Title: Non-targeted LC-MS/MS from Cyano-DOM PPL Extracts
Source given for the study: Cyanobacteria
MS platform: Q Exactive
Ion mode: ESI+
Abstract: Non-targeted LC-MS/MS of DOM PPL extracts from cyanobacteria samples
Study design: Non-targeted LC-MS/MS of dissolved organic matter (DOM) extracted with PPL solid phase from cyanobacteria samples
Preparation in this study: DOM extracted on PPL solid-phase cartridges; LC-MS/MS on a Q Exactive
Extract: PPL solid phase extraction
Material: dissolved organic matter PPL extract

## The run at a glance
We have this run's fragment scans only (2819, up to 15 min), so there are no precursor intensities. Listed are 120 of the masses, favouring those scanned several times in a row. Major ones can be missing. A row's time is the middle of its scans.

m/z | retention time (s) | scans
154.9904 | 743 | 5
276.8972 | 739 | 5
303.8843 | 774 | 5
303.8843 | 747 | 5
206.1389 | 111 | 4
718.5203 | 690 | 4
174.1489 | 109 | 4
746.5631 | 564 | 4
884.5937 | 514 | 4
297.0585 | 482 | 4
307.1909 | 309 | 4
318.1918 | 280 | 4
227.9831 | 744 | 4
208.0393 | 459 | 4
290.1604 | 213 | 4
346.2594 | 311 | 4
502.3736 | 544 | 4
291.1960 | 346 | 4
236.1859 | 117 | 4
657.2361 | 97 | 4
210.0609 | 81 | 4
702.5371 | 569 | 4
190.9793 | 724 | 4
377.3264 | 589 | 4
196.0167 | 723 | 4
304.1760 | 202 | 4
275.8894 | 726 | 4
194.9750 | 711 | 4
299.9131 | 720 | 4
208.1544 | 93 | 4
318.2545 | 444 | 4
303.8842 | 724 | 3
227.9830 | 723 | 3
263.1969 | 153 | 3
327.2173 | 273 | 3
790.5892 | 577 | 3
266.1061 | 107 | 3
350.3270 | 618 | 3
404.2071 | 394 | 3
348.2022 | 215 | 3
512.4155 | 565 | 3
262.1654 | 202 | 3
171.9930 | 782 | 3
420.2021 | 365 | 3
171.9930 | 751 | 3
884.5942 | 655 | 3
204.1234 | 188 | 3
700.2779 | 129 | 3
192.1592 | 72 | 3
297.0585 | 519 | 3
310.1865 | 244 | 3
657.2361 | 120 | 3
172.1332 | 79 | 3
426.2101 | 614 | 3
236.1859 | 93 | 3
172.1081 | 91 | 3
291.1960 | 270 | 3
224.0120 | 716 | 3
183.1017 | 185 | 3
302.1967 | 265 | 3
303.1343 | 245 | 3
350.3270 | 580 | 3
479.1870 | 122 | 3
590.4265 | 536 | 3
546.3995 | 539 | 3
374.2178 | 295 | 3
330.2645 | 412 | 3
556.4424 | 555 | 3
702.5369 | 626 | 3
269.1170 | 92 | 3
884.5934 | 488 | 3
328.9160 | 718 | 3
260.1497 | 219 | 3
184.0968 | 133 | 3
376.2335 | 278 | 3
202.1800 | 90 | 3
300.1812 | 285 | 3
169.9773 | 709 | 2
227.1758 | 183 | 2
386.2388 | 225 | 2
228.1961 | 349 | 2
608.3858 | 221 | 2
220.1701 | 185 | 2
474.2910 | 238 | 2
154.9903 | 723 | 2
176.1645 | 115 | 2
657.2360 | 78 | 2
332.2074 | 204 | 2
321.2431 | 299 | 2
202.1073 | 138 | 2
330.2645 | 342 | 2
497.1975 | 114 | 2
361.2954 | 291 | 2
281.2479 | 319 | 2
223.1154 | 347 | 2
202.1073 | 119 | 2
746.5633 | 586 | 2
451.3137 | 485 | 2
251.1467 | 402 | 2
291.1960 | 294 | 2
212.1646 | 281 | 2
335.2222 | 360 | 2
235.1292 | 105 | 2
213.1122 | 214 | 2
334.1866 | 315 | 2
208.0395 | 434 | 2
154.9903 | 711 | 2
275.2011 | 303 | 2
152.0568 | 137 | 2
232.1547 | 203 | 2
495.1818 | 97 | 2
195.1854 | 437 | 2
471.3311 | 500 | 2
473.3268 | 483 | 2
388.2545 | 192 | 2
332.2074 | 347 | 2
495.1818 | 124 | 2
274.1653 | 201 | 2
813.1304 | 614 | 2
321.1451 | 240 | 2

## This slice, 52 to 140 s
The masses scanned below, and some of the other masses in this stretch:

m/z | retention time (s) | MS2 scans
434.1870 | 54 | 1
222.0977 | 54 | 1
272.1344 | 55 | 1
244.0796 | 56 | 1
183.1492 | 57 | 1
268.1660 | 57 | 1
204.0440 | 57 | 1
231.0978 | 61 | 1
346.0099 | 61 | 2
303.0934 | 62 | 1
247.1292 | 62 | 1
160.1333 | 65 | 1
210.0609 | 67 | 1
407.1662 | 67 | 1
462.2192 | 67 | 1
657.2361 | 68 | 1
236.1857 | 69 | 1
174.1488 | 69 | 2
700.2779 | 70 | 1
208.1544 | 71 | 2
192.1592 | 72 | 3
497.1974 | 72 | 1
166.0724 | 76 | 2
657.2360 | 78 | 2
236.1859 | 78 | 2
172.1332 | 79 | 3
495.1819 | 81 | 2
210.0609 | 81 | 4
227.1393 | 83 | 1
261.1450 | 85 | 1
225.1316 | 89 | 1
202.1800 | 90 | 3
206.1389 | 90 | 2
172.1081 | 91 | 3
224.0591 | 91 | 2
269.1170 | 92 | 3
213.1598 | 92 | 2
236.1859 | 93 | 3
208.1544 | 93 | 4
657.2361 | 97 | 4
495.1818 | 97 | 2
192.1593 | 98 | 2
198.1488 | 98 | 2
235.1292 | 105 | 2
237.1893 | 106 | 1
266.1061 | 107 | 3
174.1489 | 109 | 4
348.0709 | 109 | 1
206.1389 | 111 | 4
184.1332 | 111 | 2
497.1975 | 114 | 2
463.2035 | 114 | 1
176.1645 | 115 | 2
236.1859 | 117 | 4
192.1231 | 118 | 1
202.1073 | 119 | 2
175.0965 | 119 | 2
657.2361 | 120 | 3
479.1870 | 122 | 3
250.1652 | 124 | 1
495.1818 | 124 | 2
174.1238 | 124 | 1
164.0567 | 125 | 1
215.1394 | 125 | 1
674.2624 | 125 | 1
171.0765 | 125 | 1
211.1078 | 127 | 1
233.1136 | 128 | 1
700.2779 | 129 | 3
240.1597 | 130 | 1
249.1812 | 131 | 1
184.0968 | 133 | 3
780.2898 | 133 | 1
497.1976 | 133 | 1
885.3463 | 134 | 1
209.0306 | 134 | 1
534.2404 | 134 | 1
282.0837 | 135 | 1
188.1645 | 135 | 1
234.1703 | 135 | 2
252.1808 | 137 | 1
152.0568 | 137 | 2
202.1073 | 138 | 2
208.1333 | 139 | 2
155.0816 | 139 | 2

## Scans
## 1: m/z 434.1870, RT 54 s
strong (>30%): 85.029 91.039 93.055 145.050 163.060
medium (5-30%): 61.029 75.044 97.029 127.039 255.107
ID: Likely formula C15H28O13 ([M+NH4]+, ion C15H32NO13+). Confidence 0.99. Likely class: Glycerolipids.
Peak formulas, by exact mass: 255.107 = C9H19O8+ | 163.060 = C6H11O5+ | 145.050 = C6H9O4+ | 127.039 = C6H7O3+ | 97.029 = C5H5O2+ | 93.055 = C3H9O3+ | 91.039 = C3H7O3+ | 85.029 = C4H5O2+ | 75.044 = C3H7O2+ | 61.029 = C2H5O2+
Chance of each structure for C15H28O13 [M+NH4]+: OCC(O)COC1OC(COC2OC(CO)C(O)C(O)C2O)C(O)C(O)C1O (9%) | OCC1OC(OCC(O)COC2OC(CO)C(O)C(O)C2O)C(O)C(O)C1O (5%) | 2-(D-glucopyranosyloxy)-3-hydroxypropyl D-galactopyranoside, OCC(COC1OC(CO)C(O)C(O)C1O)OC1OC(CO)C(O)C(O)C1O (4%) | none of these (82%)

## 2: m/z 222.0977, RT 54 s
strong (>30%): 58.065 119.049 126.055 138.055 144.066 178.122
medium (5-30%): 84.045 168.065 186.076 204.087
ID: Putatively N-acetylglucosamine (C8H15NO6, [M+H]+): CC(=O)NC1C(O)OC(CO)C(O)C1O.
Peak formulas, by exact mass: 204.087 = C8H14NO5+ HexNAc oxonium | 186.076 = C8H12NO4+ | 168.065 = C8H10NO3+ | 144.066 = C6H10NO3+ | 138.055 = C7H8NO2+ | 126.055 = C6H8NO2+ | 84.045 = C4H6NO+ | 58.065 = C3H8N+

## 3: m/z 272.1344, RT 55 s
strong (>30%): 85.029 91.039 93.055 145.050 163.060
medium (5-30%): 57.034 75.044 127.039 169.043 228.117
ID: Likely formula C9H18O8 ([M+NH4]+, ion C9H22NO8+). Confidence 0.99.
Peak formulas, by exact mass: 163.060 = C6H11O5+ | 145.050 = C6H9O4+ | 127.039 = C6H7O3+ | 93.055 = C3H9O3+ | 91.039 = C3H7O3+ | 85.029 = C4H5O2+ | 75.044 = C3H7O2+ | 57.034 = C3H5O+
Chance of each structure for C9H18O8 [M+NH4]+: 2-(alpha-galactosyl)glycerol, OCC(CO)OC1OC(CO)C(O)C(O)C1O (18%) | OCC(O)COC1OC(CO)C(O)C(O)C1O (8%) | none of these (74%)

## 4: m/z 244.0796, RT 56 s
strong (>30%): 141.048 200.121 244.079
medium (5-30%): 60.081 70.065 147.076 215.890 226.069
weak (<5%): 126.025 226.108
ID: Appears at about the same time as scan 2, and the two masses fit one molecule, C8H15NO6, as [M+H]+ there and [M+Na]+ here. The ion is then C8H15NNaO6+.

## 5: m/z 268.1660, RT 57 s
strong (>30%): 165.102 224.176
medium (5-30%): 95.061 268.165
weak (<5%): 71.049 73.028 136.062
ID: Ion formula probably C13H22N3O3+. Another ion of the same compound would help confirm this. Confidence 0.64.
Peak formulas, by exact mass: 268.165 = precursor | 224.176 = C12H22N3O+ | 165.102 = C9H13N2O+ | 95.061 = C5H7N2+

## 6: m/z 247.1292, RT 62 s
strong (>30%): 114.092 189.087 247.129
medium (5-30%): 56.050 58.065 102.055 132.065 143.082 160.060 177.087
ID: Likely formula C10H18N2O5 ([M+H]+, ion C10H19N2O5+). Confidence 1.00. Likely class: Carboxylic acids and derivatives.
Peak formulas, by exact mass: 247.129 = precursor | 189.087 = C7H13N2O4+ | 177.087 = C6H13N2O4+ | 160.060 = C6H10NO4+ | 143.082 = C6H11N2O2+ | 132.065 = C5H10NO3+ | 114.092 = C6H12NO+ | 102.055 = C4H8NO2+ | 58.065 = C3H8N+ | 56.050 = C3H6N+

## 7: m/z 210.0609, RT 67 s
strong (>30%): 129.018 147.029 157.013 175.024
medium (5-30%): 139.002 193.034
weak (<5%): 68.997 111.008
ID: C6H8O7, seen as [M+NH4]+. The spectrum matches Citric acid, OC(=O)CC(O)(CC(=O)O)C(=O)O (MSI level 2).
Peak formulas, by exact mass: 193.034 = C6H9O7+ | 175.024 = C6H7O6+ | 157.013 = C6H5O5+ | 147.029 = C5H7O5+ | 129.018 = C5H5O4+ | 111.008 = C5H3O3+ | 68.997 = C3HO2+

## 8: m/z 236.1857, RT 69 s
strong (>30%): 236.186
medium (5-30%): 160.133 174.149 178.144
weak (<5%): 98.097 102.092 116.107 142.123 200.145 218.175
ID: Ion formula C11H26NO4+; adduct and structure open. Confidence 1.00.
Peak formulas, by exact mass: 236.186 = precursor | 218.175 = C11H24NO3+ | 178.144 = C8H20NO3+ | 174.149 = C9H20NO2+ | 160.133 = C8H18NO2+ | 142.123 = C8H16NO+ | 116.107 = C6H14NO+ | 102.092 = C5H12NO+ | 98.097 = C6H12N+

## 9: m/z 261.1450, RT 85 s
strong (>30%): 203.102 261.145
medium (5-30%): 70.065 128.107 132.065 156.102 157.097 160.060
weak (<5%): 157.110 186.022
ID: Likely formula C11H20N2O5 ([M+H]+, ion C11H21N2O5+). Confidence 0.97. Likely class: Carboxylic acids and derivatives.
Peak formulas, by exact mass: 261.145 = precursor | 203.102 = C8H15N2O4+ | 160.060 = C6H10NO4+ | 157.097 = C7H13N2O2+ | 156.102 = C8H14NO2+ | 132.065 = C5H10NO3+ | 128.107 = C7H14NO+ | 70.065 = C4H8N+
Chance of each structure for C11H20N2O5 [M+H]+: CC(=O)CC(C)NCCN(CC(=O)O)CC(=O)O (in silico) (14%) | none of these (86%)

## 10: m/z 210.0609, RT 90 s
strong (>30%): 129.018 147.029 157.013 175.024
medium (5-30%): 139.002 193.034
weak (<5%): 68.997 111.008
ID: Neutral formula C6H8O7 ([M+NH4]+); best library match Citric acid, SMILES O=C(O)CC(O)(CC(=O)O)C(=O)O.
Peak formulas, by exact mass: 193.034 = C6H9O7+ | 175.024 = C6H7O6+ | 157.013 = C6H5O5+ | 147.029 = C5H7O5+ | 129.018 = C5H5O4+ | 111.008 = C5H3O3+ | 68.997 = C3HO2+

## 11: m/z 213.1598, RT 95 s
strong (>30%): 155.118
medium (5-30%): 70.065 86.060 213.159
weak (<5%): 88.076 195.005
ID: Likely formula C11H20N2O2 ([M+H]+, ion C11H21N2O2+). Confidence 0.93.
Peak formulas, by exact mass: 213.159 = precursor | 155.118 = C8H15N2O+ | 86.060 = C4H8NO+ | 70.065 = C4H8N+
Chance of each structure for C11H20N2O2 [M+H]+: N-ethyl-N-methyl-2-(2-oxopropyl)pyrrolidine-1-carboxamide, CCN(C)C(=O)N1CCCC1CC(C)=O (15%) | N-methyl-3-[2-(2-oxopropyl)pyrrolidin-1-yl]propanamide, CNC(=O)CCN1CCCC1CC(C)=O (4%) | none of these (81%)

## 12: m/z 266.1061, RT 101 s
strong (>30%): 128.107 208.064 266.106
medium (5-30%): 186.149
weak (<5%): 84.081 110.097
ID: Likely formula C10H19NO5S ([M+H]+, ion C10H20NO5S+). Confidence 0.96.
Peak formulas, by exact mass: 266.106 = precursor | 208.064 = C7H14NO4S+ | 186.149 = C10H20NO2+ | 128.107 = C7H14NO+

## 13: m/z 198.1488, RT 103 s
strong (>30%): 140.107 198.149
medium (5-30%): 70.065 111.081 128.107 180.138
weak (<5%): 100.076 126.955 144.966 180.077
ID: Ion formula C11H20NO2+; adduct and structure open. Confidence 0.99.
Peak formulas, by exact mass: 198.149 = precursor | 180.138 = C11H18NO+ | 140.107 = C8H14NO+ | 128.107 = C7H14NO+ | 111.081 = C7H11O+ | 100.076 = C5H10NO+ | 70.065 = C4H8N+

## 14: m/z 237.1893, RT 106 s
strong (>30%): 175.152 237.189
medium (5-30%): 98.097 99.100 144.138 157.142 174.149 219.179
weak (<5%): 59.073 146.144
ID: Ion formula C11H26NO4+; adduct and structure open. The selected precursor is its M+1 isotope peak.

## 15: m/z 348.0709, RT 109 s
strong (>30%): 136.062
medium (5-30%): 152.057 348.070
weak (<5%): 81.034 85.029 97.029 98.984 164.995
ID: Neutral formula C10H14N5O7P ([M+H]+); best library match 3'-AMP, SMILES Nc1ncnc2c1ncn2C1OC(CO)C(OP(=O)(O)O)C1O. (Nucleosides, nucleotides, and analogues / Ribonucleoside 3'-phosphates).
Peak formulas, by exact mass: 348.070 = precursor | 164.995 = C4H6O5P+ | 136.062 = C5H6N5+ protonated adenine | 98.984 = H4O4P+ | 97.029 = C5H5O2+ | 85.029 = C4H5O2+

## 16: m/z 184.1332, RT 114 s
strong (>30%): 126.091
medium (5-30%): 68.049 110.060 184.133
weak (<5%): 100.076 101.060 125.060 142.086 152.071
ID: Ion formula C10H18NO2+; adduct and structure open. Confidence 0.99.
Peak formulas, by exact mass: 184.133 = precursor | 142.086 = C7H12NO2+ | 126.091 = C7H12NO+ | 125.060 = C7H9O2+ | 110.060 = C6H8NO+ | 101.060 = C5H9O2+ | 68.049 = C4H6N+

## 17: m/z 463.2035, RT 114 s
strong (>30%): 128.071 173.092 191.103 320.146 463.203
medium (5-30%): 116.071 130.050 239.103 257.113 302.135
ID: Likely formula C18H30N4O10 ([M+H]+, ion C18H31N4O10+). Confidence 0.97.
Peak formulas, by exact mass: 463.203 = precursor | 320.146 = C12H22N3O7+ | 302.135 = C12H20N3O6+ | 257.113 = C11H17N2O5+ | 239.103 = C11H15N2O4+ | 191.103 = C7H15N2O4+ | 173.092 = C7H13N2O3+ | 130.050 = C5H8NO3+ | 128.071 = C6H10NO2+ | 116.071 = C5H10NO2+
Chance of each structure for C18H30N4O10 [M+H]+: CC(O)C(=O)NC(C)C(=O)NC(CCC(=O)NC(CCCC(N)C(=O)O)C(=O)O)C(=O)O (in silico) (22%) | none of these (78%)

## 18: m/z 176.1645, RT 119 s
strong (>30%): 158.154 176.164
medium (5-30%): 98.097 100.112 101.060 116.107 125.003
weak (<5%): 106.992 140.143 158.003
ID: Likely formula C9H21NO2 ([M+H]+, ion C9H22NO2+). Confidence 0.98. Likely class: Organonitrogen compounds.
Peak formulas, by exact mass: 176.164 = precursor | 158.154 = C9H20NO+ | 140.143 = C9H18N+ | 116.107 = C6H14NO+ | 100.112 = C6H14N+ | 98.097 = C6H12N+
Chance of each structure for C9H21NO2 [M+H]+: 1-[2-hydroxypropyl(propyl)amino]propan-2-ol, CCCN(CC(C)O)CC(C)O (13%) | none of these (87%)

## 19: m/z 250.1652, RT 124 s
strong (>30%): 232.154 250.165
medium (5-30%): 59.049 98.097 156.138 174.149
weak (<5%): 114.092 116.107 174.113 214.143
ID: Likely formula C11H23NO5 ([M+H]+, ion C11H24NO5+). Confidence 0.87.
Peak formulas, by exact mass: 250.165 = precursor | 232.154 = C11H22NO4+ | 214.143 = C11H20NO3+ | 174.149 = C9H20NO2+ | 174.113 = C8H16NO3+ | 156.138 = C9H18NO+ | 116.107 = C6H14NO+ | 114.092 = C6H12NO+ | 98.097 = C6H12N+ | 59.049 = C3H7O+

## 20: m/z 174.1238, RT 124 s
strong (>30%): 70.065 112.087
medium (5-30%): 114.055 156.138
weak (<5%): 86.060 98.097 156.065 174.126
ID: Likely formula C7H15N3O2 ([M+H]+, ion C7H16N3O2+). Confidence 0.91.
Peak formulas, by exact mass: 114.055 = C5H8NO2+ | 112.087 = C5H10N3+ | 70.065 = C4H8N+
Chance of each structure for C7H15N3O2 [M+H]+: NIO, CC(=N)NCCCC(N)C(=O)O (45%) | none of these (55%)

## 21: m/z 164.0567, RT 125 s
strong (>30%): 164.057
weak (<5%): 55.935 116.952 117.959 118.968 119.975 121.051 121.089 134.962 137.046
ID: Ion formula C6H6N5O+; adduct and structure open.

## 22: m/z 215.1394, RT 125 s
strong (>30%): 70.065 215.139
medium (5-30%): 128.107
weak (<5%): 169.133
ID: Likely formula C10H18N2O3 ([M+H]+, ion C10H19N2O3+). Confidence 0.91. Likely class: Carboxylic acids and derivatives.
Peak formulas, by exact mass: 215.139 = precursor | 128.107 = C7H14NO+ | 70.065 = C4H8N+
Chance of each structure for C10H18N2O3 [M+H]+: H-Pro-Val-OH, CC(C)C(NC(=O)C1CCCN1)C(=O)O (42%) | 3-methyl-2-[[2-(prop-2-enylamino)acetyl]amino]butanoic acid, C=CCNCC(=O)NC(C(=O)O)C(C)C (3%) | none of these (55%)

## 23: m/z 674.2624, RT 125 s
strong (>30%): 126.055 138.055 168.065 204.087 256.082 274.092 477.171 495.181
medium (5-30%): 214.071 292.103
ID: Ion formula C25H44N3O18+; adduct and structure open. Confidence 1.00. Likely class: Organooxygen compounds.
Peak formulas, by exact mass: 495.181 = C19H31N2O13+ | 477.171 = C19H29N2O12+ | 292.103 = C11H18NO8+ | 274.092 = C11H16NO7+ | 256.082 = C11H14NO6+ | 214.071 = C9H12NO5+ | 204.087 = C8H14NO5+ | 168.065 = C8H10NO3+ | 138.055 = C7H8NO2+ | 126.055 = C6H8NO2+

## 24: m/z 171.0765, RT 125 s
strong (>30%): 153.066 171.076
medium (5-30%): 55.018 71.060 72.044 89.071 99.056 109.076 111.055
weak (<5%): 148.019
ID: Ion formula C7H11N2O3+; adduct and structure open. Confidence 1.00.
Peak formulas, by exact mass: 171.076 = precursor | 153.066 = C7H9N2O2+ | 111.055 = C5H7N2O+ | 109.076 = C6H9N2+ | 99.056 = C4H7N2O+ | 89.071 = C3H9N2O+ | 72.044 = C3H6NO+ | 71.060 = C3H7N2+ | 55.018 = C3H3O+

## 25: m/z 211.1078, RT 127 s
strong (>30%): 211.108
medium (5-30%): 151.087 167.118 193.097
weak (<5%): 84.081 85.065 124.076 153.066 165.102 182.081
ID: Likely formula C10H14N2O3 ([M+H]+, ion C10H15N2O3+). Confidence 0.74.
Peak formulas, by exact mass: 211.108 = precursor | 193.097 = C10H13N2O2+ | 182.081 = C9H12NO3+ | 167.118 = C9H15N2O+ | 165.102 = C9H13N2O+ | 153.066 = C7H9N2O2+ | 151.087 = C8H11N2O+ | 124.076 = C7H10NO+ | 85.065 = C5H9O+ | 84.081 = C5H10N+

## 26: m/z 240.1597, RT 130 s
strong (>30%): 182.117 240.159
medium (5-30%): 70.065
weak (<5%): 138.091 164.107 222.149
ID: Ion formula C13H22NO3+; adduct and structure open. Confidence 1.00.
Peak formulas, by exact mass: 240.159 = precursor | 182.117 = C10H16NO2+ | 164.107 = C10H14NO+ | 70.065 = C4H8N+

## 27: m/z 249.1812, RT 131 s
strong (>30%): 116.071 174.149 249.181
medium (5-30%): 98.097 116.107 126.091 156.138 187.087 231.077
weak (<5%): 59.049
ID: Likely formula C11H24N2O4 ([M+H]+, ion C11H25N2O4+). Confidence 0.99.
Peak formulas, by exact mass: 249.181 = precursor | 174.149 = C9H20NO2+ | 156.138 = C9H18NO+ | 126.091 = C7H12NO+ | 116.107 = C6H14NO+ | 116.071 = C5H10NO2+ | 98.097 = C6H12N+ | 59.049 = C3H7O+

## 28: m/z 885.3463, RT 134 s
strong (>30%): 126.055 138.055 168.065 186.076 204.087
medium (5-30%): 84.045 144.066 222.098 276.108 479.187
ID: Fragments with one fitting formula: 144.066 C6H10NO3+, 84.045 C4H6NO+.

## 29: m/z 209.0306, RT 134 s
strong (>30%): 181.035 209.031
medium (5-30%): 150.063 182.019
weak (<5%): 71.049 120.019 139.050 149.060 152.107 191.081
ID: Ion formula C7H5N4O4+; adduct and structure open. Possibly formed in the source. Confidence 0.96.
Peak formulas, by exact mass: 209.031 = precursor | 182.019 = C6H4N3O4+ | 181.035 = C6H5N4O3+

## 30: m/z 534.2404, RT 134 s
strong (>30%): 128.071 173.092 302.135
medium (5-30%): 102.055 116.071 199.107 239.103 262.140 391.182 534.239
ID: Fragments with one fitting formula: 173.092 C7H13N2O3+, 116.071 C5H10NO2+, 102.055 C4H8NO2+.

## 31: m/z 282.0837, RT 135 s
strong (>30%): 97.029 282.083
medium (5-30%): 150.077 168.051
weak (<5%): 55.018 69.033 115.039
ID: Likely formula C10H11N5O5 ([M+H]+, ion C10H12N5O5+). Confidence 0.89.
Peak formulas, by exact mass: 282.083 = precursor | 168.051 = C5H6N5O2+ | 150.077 = C6H8N5+ | 115.039 = C5H7O3+ | 97.029 = C5H5O2+
Chance of each structure: Nc1nc2c(nc3n2C2OC(CO3)C(O)C2O)c(=O)[nH]1 as [M+H]+ (17%) | 8-hydroxyguanosine, Nc1nc2c([nH]c(=O)n2C2OC(CO)C(O)C2O)c(=O)[nH]1 as [M+H-H2O]+ (14%) | none of these (69%)

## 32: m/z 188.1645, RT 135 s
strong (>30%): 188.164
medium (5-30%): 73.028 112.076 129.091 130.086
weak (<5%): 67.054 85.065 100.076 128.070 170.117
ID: Likely formula C10H22NO2 ([M]+, ion C10H22NO2+). Confidence 0.86.
Peak formulas, by exact mass: 188.164 = precursor | 130.086 = C6H12NO2+ | 129.091 = C7H13O2+ | 100.076 = C5H10NO+ | 85.065 = C5H9O+ | 73.028 = C3H5O2+ | 67.054 = C5H7+

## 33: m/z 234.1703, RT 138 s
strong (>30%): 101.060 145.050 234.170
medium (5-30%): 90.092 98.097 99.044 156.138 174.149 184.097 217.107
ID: Ion formula C11H24NO4+; adduct and structure open.

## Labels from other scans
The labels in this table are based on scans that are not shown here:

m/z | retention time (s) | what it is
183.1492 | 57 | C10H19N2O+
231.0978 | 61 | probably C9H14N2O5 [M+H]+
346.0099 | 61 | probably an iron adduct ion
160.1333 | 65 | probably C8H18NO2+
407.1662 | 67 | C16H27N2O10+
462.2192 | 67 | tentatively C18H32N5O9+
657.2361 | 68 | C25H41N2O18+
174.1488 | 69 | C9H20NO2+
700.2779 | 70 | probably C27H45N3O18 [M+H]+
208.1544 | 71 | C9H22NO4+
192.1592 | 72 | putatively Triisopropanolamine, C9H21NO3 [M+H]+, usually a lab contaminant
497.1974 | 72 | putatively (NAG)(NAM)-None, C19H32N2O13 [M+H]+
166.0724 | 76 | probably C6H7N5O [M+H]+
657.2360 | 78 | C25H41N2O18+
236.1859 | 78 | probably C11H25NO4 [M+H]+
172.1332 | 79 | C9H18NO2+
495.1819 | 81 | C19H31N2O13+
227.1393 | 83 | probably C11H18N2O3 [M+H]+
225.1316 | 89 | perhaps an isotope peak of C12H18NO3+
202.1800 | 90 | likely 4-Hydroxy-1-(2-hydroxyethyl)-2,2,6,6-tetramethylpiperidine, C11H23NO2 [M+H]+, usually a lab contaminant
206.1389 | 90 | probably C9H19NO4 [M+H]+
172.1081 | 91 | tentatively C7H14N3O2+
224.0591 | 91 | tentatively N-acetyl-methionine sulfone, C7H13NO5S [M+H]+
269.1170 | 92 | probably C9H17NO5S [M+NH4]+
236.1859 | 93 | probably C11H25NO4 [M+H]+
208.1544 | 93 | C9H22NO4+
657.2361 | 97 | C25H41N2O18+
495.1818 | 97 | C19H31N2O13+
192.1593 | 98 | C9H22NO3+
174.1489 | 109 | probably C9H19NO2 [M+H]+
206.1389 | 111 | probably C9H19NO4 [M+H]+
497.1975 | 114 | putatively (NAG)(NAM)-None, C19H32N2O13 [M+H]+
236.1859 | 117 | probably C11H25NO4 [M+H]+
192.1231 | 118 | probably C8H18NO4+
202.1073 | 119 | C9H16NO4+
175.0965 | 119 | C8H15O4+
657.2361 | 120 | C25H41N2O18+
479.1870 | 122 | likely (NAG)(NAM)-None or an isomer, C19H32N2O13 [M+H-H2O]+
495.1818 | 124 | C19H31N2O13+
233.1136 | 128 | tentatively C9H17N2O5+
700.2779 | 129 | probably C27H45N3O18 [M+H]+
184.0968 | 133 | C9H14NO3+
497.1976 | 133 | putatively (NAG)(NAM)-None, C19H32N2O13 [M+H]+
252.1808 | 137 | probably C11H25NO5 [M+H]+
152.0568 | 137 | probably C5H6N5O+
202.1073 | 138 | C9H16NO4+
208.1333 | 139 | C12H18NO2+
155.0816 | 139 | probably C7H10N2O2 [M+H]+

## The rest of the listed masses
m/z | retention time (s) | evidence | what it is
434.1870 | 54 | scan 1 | probably C15H28O13 [M+NH4]+
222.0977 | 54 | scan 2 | putatively N-acetylglucosamine, C8H15NO6 [M+H]+
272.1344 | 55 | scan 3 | probably C9H18O8 [M+NH4]+
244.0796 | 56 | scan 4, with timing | probably [M+Na]+ of the molecule that gives 222.0977 (putatively N-acetylglucosamine)
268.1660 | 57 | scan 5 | tentatively C13H22N3O3+
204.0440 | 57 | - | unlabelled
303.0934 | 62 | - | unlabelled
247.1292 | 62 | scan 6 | probably C10H18N2O5 [M+H]+
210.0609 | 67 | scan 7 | putatively Citric acid, C6H8O7 [M+NH4]+
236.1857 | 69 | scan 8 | C11H26NO4+
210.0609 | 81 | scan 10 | putatively Citric acid, C6H8O7 [M+NH4]+
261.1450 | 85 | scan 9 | probably C11H20N2O5 [M+H]+
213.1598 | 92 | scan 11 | probably C11H20N2O2 [M+H]+
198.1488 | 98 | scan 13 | C11H20NO2+
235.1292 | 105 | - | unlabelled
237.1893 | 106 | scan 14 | perhaps an isotope peak of C11H26NO4+
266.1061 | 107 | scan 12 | probably C10H19NO5S [M+H]+
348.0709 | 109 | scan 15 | putatively 3'-AMP, C10H14N5O7P [M+H]+
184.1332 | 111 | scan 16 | C10H18NO2+
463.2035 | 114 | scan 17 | probably C18H30N4O10 [M+H]+
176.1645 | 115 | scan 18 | probably C9H21NO2 [M+H]+
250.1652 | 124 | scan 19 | probably C11H23NO5 [M+H]+
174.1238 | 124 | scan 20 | probably C7H15N3O2 [M+H]+
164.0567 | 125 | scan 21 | probably C6H6N5O+
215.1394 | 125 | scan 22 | probably C10H18N2O3 [M+H]+
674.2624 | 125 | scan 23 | C25H44N3O18+
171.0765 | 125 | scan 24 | C7H11N2O3+
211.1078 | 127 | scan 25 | probably C10H14N2O3 [M+H]+
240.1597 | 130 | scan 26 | C13H22NO3+
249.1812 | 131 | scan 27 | probably C11H24N2O4 [M+H]+
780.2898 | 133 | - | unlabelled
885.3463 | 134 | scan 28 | unlabelled
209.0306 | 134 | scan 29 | probably C7H5N4O4+
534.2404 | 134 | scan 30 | unlabelled
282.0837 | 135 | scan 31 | probably C10H11N5O5 [M+H]+
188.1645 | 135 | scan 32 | probably C10H22NO2 [M]+
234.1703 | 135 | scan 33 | probably C11H24NO4+

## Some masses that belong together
- At 54 s, 2 masses probably come from one molecule, putatively N-acetylglucosamine (C8H15NO6): 222.0977 [M+H]+ and 244.0796 [M+Na]+.